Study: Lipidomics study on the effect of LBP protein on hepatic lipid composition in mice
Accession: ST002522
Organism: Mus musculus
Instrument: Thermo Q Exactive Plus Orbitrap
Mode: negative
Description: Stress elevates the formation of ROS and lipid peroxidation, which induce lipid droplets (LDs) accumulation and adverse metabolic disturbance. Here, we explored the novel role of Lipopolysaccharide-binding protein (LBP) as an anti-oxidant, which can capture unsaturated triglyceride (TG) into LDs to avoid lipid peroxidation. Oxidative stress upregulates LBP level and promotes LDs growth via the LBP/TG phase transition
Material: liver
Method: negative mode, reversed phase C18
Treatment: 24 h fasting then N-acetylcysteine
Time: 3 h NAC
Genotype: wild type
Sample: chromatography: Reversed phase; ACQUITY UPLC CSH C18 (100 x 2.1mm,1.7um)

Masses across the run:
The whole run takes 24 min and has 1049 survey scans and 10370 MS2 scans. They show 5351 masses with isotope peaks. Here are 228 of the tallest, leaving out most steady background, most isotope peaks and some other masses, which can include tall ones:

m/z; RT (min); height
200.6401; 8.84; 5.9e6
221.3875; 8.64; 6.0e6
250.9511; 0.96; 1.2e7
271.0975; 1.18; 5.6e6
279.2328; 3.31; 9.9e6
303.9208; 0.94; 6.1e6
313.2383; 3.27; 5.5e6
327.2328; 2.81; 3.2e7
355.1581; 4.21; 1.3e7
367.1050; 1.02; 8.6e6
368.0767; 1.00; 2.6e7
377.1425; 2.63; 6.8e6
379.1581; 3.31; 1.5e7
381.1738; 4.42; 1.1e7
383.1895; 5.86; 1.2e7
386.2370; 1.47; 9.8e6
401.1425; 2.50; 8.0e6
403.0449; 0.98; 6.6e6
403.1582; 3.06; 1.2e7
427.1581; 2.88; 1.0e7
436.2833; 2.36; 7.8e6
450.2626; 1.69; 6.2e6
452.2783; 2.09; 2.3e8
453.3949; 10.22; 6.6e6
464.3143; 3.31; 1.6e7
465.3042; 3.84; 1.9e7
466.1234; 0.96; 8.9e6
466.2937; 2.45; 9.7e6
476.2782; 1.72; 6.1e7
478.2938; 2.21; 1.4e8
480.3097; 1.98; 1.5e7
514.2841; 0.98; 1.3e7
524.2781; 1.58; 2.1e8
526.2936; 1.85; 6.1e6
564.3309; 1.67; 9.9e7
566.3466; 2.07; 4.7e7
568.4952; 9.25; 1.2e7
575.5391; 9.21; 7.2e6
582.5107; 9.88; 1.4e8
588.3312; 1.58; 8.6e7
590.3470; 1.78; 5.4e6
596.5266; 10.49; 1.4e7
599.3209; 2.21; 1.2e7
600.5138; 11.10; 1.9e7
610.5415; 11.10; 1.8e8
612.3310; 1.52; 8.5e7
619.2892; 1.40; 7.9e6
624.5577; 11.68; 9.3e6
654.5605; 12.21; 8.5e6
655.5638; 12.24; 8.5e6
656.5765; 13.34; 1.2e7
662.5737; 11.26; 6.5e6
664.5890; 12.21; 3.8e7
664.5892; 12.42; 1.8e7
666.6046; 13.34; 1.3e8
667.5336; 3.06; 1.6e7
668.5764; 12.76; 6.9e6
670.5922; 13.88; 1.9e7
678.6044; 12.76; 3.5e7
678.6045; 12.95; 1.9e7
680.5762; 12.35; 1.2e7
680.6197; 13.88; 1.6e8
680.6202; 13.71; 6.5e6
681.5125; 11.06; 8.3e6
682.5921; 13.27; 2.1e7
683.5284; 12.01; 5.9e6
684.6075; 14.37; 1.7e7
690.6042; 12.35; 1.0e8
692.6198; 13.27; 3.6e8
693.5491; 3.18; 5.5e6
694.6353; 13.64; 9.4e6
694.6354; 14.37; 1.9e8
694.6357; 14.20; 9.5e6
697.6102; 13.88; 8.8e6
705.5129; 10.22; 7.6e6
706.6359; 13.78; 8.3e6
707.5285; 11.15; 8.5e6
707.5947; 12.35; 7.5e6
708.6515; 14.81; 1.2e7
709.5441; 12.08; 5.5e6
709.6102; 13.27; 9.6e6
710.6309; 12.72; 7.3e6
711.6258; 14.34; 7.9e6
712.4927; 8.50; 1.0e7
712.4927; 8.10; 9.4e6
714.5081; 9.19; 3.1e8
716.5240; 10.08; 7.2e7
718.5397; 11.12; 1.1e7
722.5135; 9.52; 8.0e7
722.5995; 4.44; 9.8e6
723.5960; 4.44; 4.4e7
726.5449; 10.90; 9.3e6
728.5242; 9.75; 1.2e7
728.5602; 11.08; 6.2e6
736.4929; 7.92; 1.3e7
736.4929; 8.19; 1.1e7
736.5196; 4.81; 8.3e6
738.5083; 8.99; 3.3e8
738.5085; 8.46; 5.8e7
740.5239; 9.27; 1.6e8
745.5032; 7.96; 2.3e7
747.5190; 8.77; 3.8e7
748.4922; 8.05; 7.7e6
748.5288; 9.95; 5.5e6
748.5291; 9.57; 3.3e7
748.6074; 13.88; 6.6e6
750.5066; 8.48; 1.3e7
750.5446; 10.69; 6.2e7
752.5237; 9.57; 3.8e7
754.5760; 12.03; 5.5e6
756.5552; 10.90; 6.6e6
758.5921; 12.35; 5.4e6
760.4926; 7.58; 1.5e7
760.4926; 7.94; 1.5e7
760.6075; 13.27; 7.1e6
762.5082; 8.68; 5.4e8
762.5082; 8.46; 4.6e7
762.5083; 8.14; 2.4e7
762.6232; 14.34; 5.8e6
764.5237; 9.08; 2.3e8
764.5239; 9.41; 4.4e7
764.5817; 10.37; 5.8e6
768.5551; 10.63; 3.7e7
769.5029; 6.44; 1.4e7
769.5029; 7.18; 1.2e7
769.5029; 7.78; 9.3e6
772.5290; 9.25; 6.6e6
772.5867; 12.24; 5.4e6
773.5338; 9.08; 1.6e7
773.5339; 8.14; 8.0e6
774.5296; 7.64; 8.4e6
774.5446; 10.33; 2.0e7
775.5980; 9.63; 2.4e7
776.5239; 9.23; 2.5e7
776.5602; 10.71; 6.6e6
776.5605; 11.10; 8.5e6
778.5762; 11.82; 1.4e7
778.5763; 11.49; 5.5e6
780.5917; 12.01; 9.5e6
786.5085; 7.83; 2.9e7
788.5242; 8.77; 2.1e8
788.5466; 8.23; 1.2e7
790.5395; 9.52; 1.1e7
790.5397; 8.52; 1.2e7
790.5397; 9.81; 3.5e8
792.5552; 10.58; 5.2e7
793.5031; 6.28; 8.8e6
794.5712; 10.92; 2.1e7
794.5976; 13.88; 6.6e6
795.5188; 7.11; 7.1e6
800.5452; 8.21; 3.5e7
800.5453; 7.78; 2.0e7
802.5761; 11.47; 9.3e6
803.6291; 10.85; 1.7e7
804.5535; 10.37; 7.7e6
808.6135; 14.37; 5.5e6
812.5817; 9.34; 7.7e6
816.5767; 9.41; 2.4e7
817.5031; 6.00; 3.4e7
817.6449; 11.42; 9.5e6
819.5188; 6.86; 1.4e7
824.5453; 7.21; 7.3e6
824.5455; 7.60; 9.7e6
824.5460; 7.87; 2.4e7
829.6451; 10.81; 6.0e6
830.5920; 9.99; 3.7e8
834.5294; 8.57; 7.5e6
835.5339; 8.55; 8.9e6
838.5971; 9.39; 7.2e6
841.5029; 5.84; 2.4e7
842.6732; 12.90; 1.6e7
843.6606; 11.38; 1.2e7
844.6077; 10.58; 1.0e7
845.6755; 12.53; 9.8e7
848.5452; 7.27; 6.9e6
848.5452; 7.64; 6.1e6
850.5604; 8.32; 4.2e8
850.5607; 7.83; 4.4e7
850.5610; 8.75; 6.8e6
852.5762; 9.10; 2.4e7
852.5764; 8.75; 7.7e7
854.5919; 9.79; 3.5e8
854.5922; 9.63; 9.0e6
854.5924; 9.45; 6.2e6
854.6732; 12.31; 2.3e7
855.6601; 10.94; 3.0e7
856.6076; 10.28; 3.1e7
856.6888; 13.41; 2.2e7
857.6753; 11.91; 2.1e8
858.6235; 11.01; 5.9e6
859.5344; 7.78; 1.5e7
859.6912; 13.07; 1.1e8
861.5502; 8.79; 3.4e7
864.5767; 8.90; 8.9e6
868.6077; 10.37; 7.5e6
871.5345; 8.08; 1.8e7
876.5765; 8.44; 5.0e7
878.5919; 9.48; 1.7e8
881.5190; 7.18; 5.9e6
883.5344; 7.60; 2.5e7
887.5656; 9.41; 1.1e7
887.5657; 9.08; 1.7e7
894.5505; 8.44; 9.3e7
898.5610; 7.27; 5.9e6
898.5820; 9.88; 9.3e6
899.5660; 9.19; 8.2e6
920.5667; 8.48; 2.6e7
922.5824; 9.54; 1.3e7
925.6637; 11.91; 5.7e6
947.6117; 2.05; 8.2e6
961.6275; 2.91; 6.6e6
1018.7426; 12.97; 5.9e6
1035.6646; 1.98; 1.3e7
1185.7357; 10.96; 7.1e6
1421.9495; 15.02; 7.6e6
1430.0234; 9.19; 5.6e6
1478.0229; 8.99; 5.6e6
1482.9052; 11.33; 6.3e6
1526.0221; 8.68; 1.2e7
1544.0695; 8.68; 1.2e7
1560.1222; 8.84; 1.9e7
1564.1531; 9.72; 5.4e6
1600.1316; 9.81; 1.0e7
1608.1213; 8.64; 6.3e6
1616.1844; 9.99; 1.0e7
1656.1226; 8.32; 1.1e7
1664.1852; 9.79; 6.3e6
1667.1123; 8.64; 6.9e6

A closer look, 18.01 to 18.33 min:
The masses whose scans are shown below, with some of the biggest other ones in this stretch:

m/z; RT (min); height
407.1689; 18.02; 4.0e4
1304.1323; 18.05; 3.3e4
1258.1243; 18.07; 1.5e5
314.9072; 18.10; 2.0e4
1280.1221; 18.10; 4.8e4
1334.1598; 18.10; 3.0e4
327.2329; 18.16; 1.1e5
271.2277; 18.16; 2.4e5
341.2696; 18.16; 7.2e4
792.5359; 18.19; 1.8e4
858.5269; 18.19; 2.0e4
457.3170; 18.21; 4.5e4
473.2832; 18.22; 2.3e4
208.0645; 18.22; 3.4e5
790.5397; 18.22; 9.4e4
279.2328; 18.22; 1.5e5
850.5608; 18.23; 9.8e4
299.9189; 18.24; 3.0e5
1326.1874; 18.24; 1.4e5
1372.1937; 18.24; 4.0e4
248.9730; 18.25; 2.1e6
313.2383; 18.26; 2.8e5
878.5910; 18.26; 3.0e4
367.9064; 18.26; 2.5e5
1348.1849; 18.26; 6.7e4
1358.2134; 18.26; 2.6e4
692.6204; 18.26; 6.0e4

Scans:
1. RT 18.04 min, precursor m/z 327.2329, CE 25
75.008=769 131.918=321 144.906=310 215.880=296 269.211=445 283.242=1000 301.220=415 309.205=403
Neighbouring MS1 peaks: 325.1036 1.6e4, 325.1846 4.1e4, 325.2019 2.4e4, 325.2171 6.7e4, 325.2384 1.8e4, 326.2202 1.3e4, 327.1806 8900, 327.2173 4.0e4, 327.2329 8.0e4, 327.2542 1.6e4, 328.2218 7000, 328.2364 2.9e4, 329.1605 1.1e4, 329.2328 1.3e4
Composition C22H31O2-; not identified further. This scan alone may not settle the call.

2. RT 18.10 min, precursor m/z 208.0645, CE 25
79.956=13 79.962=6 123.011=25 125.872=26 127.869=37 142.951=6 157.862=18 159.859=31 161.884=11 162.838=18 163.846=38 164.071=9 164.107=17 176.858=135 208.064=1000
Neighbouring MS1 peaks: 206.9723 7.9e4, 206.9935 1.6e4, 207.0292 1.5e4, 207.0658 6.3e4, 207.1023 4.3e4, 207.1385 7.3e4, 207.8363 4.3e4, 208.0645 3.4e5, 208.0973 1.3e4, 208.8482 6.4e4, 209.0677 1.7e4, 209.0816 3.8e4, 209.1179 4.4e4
Reads as inorganic or metal-containing ion. Estimated probability 0.80.

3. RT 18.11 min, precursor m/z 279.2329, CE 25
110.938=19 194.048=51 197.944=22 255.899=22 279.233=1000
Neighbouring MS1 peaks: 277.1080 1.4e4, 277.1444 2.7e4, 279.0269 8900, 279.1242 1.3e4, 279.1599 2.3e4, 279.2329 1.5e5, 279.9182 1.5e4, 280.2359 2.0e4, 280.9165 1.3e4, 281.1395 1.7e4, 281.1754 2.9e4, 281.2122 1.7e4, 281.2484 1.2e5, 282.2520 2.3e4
Ion formula probably C18H31O2-. May be an in-source fragment.

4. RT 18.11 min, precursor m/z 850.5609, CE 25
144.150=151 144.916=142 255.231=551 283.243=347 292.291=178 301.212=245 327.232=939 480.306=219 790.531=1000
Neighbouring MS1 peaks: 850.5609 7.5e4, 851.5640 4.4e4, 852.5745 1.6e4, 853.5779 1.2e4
Ion formula probably C47H81NO10P-. Another ion of the same compound would help confirm this.

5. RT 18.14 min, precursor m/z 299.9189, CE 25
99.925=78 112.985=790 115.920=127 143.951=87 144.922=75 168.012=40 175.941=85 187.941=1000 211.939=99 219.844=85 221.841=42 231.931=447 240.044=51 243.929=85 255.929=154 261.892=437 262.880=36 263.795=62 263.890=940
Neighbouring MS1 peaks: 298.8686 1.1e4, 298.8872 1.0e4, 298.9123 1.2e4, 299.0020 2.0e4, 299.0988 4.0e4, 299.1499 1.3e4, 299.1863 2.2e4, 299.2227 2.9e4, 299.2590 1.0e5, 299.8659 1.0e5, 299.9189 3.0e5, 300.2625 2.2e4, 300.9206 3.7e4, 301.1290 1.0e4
Reads as inorganic or metal-containing ion. Estimated probability 0.80.

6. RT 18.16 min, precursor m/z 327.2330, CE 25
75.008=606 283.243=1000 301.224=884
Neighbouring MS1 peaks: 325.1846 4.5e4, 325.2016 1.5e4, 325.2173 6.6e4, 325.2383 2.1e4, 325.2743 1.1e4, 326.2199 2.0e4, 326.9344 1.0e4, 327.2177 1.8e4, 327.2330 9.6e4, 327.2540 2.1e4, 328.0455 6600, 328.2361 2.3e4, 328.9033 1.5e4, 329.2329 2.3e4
Ion formula probably C22H31O2-. May be an in-source fragment.

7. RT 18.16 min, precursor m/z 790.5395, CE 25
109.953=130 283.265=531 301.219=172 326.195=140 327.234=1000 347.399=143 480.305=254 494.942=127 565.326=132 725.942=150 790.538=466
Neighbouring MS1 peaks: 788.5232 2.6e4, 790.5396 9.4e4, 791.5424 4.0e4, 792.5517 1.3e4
Composition C45H77NO8P-; not identified further.

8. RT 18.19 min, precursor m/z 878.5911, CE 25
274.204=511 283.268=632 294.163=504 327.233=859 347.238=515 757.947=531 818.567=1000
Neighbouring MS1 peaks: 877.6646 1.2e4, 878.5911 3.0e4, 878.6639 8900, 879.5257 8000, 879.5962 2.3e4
Ion formula probably C49H85NO10P-.

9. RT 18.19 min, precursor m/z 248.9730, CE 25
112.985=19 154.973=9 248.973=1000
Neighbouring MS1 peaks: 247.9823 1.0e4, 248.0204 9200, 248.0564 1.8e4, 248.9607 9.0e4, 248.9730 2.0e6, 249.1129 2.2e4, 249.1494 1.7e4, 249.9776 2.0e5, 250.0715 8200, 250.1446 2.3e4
Reads as inorganic or metal-containing ion. This scan alone may not settle the call. Estimated probability 0.78.

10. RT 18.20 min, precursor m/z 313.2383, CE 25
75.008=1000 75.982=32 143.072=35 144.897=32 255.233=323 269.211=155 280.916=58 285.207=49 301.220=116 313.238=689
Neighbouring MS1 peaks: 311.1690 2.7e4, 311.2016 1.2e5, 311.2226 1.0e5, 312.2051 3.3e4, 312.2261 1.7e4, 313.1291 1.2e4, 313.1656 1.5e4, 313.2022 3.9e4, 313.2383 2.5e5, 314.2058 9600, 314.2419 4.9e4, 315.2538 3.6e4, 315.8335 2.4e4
C18H33O4-; most likely C18H34O4 as [M-H]-. No structure assigned.

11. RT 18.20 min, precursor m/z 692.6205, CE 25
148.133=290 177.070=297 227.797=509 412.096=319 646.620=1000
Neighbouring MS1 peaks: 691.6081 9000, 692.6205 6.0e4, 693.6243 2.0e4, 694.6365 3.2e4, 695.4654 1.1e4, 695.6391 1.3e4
Ion formula probably C43H82NO5-.

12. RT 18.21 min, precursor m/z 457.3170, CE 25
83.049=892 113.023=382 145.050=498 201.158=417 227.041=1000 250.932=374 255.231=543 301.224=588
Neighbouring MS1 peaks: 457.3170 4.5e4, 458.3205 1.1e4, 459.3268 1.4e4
Ion formula probably C25H45O7-.

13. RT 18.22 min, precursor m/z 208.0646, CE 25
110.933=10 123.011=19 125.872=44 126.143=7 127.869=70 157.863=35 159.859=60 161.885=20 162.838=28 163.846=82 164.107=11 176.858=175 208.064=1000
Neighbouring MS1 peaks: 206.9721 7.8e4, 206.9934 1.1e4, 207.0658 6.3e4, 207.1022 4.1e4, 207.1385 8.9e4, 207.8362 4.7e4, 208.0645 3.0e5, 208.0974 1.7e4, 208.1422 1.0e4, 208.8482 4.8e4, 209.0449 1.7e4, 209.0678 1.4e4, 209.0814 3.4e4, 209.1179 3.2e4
Reads as inorganic or metal-containing ion. Estimated probability 0.80.

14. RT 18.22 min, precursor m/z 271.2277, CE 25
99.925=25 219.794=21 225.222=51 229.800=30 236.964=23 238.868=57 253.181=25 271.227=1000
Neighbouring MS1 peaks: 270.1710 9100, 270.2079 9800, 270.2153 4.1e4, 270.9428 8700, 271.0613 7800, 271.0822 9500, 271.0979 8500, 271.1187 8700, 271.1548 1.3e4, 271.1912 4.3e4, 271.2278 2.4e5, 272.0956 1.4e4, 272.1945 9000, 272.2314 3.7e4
Composition C16H31O3-; not identified further. This scan alone may not settle the call.

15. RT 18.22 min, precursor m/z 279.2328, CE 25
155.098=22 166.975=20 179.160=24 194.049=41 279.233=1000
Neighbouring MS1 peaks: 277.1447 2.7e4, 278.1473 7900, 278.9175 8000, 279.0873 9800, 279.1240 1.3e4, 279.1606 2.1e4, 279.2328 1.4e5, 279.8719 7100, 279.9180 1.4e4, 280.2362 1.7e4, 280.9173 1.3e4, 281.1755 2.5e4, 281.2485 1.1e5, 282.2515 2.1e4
Composition C18H31O2-; not identified further. May be an in-source fragment.

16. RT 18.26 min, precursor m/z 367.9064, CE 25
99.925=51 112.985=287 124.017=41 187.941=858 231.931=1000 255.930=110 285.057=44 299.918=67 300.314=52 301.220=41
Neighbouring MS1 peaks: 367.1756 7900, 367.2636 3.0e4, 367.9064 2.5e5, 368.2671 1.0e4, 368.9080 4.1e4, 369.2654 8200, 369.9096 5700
Reads as inorganic or metal-containing ion. Estimated probability 0.80.

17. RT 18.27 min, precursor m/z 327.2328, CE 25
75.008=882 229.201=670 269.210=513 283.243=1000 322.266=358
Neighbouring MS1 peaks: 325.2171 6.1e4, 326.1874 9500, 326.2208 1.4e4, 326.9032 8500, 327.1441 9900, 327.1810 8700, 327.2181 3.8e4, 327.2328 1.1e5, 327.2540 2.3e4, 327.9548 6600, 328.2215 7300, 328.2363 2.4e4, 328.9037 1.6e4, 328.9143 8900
Ion formula probably C22H31O2-. This scan alone may not settle the call.

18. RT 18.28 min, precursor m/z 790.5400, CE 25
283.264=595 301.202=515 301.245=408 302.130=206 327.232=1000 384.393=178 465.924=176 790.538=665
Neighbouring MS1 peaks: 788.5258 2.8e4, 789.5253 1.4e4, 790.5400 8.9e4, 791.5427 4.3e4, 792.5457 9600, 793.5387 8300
Tentatively the lipid PE 40:6 (C45H78NO8P, [M-H]-). Estimated probability 0.51.
Assigned peaks:
790.538 C45H77NO8P- (precursor)
327.232 C22H31O2-
302.130 C21H18O2-•
301.202 C16H29O5-
283.264 C18H35O2-

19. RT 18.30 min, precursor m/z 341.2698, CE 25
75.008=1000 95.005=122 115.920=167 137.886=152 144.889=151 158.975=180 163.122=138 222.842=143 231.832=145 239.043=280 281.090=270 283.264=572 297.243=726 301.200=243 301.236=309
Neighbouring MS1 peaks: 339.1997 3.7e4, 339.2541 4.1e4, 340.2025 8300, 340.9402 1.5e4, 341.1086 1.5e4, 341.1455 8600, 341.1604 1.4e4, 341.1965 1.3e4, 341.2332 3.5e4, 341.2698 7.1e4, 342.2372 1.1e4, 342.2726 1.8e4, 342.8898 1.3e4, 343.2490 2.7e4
Ion formula probably C20H37O4-. Another ion of the same compound would help confirm this. The spectrum may be mixed.

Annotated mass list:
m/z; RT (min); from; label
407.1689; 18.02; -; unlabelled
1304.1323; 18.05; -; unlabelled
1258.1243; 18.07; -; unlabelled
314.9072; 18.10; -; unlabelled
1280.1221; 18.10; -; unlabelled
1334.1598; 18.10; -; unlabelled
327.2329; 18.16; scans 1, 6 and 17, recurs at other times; probably C22H31O2- (perhaps background, or a peak's tail)
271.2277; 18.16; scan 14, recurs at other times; probably C16H31O3- (perhaps background, or a peak's tail)
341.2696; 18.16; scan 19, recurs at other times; tentatively C20H37O4- (the spectrum may be mixed) (perhaps background, or a peak's tail)
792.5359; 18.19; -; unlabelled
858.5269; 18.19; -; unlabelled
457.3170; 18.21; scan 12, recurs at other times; tentatively C25H45O7- (perhaps background, or a peak's tail)
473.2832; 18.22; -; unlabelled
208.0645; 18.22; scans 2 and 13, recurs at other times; probably an inorganic or metal-containing ion (perhaps background, or a peak's tail)
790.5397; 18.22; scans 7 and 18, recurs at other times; tentatively PE 40:6, C45H78NO8P [M-H]- (perhaps background, or a peak's tail)
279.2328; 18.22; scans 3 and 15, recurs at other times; tentatively C18H31O2- (perhaps background, or a peak's tail)
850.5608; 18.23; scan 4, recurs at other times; tentatively C47H81NO10P- (perhaps background, or a peak's tail)
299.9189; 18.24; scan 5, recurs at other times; probably an inorganic or metal-containing ion (perhaps background, or a peak's tail)
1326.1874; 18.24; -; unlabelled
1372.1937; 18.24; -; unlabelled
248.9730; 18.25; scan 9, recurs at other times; probably an inorganic or metal-containing ion (perhaps background, or a peak's tail)
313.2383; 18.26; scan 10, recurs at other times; probably C18H34O4 [M-H]- (perhaps background, or a peak's tail)
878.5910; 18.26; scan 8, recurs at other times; tentatively C49H85NO10P- (perhaps background, or a peak's tail)
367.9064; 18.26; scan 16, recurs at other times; probably an inorganic or metal-containing ion (perhaps background, or a peak's tail)
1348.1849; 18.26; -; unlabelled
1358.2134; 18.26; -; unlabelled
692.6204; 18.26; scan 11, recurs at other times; tentatively C43H82NO5- (perhaps background, or a peak's tail)